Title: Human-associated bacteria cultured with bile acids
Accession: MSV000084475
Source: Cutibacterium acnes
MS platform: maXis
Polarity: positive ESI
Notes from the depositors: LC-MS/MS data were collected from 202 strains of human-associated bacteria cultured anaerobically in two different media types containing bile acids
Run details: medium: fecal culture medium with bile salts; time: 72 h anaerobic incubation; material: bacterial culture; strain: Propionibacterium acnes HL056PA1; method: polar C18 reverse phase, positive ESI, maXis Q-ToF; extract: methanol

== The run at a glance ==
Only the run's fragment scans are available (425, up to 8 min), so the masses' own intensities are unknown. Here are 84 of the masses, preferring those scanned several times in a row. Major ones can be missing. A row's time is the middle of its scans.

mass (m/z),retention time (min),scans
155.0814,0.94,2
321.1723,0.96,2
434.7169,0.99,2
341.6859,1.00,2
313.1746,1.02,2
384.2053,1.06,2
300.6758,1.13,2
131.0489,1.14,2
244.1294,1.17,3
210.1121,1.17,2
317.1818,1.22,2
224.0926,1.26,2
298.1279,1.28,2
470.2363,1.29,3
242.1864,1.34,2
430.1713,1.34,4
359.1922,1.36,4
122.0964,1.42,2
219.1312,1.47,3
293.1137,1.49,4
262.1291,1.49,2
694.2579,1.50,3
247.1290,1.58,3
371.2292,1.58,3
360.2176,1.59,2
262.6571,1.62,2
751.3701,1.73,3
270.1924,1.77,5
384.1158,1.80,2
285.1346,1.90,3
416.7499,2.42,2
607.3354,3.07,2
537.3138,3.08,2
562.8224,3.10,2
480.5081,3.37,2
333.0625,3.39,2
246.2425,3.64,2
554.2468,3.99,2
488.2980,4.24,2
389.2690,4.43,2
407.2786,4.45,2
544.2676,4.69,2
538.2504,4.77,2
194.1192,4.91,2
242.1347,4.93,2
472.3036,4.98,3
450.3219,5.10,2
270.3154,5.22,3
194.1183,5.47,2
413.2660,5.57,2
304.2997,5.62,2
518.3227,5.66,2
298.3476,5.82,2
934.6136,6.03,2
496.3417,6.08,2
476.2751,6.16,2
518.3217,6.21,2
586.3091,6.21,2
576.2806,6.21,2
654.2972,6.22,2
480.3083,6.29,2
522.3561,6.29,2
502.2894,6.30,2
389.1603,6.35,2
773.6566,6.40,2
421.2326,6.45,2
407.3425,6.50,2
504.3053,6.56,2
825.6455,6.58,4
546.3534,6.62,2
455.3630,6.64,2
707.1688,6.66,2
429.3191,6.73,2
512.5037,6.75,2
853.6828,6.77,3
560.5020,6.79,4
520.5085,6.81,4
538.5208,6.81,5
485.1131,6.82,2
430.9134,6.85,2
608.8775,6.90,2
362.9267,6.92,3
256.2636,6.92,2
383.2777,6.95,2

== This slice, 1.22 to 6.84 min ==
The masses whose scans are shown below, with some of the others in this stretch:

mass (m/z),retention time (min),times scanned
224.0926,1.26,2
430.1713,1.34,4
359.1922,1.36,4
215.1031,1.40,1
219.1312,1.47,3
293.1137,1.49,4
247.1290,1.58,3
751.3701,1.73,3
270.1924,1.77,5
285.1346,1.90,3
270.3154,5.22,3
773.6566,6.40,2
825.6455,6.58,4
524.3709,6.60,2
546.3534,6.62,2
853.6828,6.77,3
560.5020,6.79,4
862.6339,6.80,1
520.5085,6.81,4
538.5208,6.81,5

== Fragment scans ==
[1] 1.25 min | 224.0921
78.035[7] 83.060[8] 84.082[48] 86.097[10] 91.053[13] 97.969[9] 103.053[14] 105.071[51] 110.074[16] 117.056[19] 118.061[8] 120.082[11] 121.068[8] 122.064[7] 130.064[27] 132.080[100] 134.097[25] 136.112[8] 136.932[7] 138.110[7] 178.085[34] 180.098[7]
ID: Composition C11H14NO4+; not identified further.
Annotated peaks:
136.112 C9H14N+ loss of C2O4
134.097 C9H12N+ loss of C2H2O4
132.080 C9H10N+ loss of C2H4O4
130.064 C9H8N+ loss of C2H6O4
103.053 C8H7+
84.082 C5H10N+

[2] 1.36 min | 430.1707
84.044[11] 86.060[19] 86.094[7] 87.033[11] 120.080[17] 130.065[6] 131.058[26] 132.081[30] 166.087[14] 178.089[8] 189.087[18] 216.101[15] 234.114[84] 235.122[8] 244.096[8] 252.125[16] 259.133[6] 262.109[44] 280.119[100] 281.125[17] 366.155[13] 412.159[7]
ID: C19H28NO10+; most likely C19H27NO10 as [M+H]+. No structure assigned.
Annotated peaks:
412.159 C19H26NO9+ loss of H2O
366.155 C18H24NO7+ loss of CH2O2 + H2O
280.119 C14H18NO5+
259.133 C16H19O3+
216.101 C13H14NO2+
166.087 C9H12NO2+
132.081 C9H10N+
130.065 C9H8N+
120.080 C8H10N+
86.060 C4H8NO+
84.044 C4H6NO+

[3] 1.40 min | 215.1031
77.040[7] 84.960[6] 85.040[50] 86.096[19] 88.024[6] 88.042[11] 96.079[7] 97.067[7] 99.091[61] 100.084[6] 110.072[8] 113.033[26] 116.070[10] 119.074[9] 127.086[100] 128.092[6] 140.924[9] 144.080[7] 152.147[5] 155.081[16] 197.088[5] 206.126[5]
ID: Composition C9H15N2O4+; not identified further. Class: Carboxylic acids and derivatives.
Annotated peaks:
155.081 C7H11N2O2+ loss of C2H4O2
127.086 C6H11N2O+ loss of C3H4O3
116.070 C5H10NO2+ loss of C4H5NO2
86.096 C5H12N+
85.040 C3H5N2O+

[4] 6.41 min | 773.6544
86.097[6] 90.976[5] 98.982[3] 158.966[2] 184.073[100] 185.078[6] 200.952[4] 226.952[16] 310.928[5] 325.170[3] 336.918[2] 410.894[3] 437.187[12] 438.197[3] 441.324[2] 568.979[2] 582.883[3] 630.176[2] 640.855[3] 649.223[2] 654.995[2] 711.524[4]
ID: Level 3: SM 39:1;O2 | C44H89N2O6P | [M+H]+.
Annotated peaks:
184.073 C5H15NO4P+
86.097 C5H12N+

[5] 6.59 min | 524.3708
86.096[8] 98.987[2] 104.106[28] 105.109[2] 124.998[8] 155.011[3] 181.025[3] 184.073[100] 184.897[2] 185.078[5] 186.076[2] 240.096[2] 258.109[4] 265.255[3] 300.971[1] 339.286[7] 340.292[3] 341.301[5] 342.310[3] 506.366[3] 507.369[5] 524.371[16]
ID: [M+H]+ of LPC 18:0, C26H54NO7P (rule-based lipid annotation).
Annotated peaks:
524.371 C26H55NO7P+ (precursor)
184.073 C5H15NO4P+
104.106 C5H14NO+
86.096 C5H12N+

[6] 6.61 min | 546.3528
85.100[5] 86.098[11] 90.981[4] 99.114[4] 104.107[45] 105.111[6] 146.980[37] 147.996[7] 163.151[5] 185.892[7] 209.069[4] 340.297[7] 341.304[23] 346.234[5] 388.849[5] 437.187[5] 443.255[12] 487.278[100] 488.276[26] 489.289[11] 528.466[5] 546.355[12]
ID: Appears at about the same time as scan 5, and together they fit one molecule, C26H54NO7P, as [M+H]+ there and [M+Na]+ here. C26H54NO7P, [M+Na]+: LPC 18:0 or an isomer (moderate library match). The spectrum gives chain length, not branching or attachment site.
Annotated peaks:
546.355 C26H54NNaO7P+ (precursor)
487.278 C23H45NaO7P+ loss of C3H9N
341.304 C21H41O3+
104.107 C5H14NO+

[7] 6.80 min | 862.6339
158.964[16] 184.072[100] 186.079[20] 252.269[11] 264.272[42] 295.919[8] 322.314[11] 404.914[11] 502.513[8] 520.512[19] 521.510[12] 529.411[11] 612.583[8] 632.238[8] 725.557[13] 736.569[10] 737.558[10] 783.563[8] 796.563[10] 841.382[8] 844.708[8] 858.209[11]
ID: PC 42:6, C50H88NO8P, [M+H]+; phosphatidylcholine by its class-specific fragments.
Annotated peaks:
796.563 C48H79NO6P+
521.510 C38H65+
252.269 C17H34N+
184.072 C5H15NO4P+

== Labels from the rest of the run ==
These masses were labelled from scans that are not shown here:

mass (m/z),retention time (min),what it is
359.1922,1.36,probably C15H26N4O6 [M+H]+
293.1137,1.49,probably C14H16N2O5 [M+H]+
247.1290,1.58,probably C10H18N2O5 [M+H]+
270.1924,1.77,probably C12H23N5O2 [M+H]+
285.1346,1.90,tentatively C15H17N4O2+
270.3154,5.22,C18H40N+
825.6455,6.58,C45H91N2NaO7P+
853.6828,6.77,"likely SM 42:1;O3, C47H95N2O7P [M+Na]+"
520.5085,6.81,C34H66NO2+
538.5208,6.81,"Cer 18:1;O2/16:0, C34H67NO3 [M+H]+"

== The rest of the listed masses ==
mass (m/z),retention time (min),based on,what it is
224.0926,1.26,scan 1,C11H14NO4+
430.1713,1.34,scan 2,probably C19H27NO10 [M+H]+
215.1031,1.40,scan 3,C9H15N2O4+
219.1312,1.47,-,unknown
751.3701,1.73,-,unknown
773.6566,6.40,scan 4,"SM 39:1;O2, C44H89N2O6P [M+H]+"
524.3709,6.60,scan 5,"LPC 18:0, C26H54NO7P [M+H]+"
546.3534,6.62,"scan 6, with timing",probably [M+Na]+ of the molecule that gives 524.3709 (LPC 18:0)
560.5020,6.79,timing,probably [M+Na]+ of the molecule that gives 538.5208 (Cer 18:1;O2/16:0)
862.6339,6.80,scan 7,"PC 42:6, C50H88NO8P [M+H]+"

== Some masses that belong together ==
- At 6.60 min, 2 masses probably come from one molecule, LPC 18:0 (C26H54NO7P): 524.3709 [M+H]+ and 546.3534 [M+Na]+.
- At 6.81 min, 2 masses probably come from one molecule, Cer 18:1;O2/16:0 (C34H67NO3): 538.5208 [M+H]+ and 560.5020 [M+Na]+.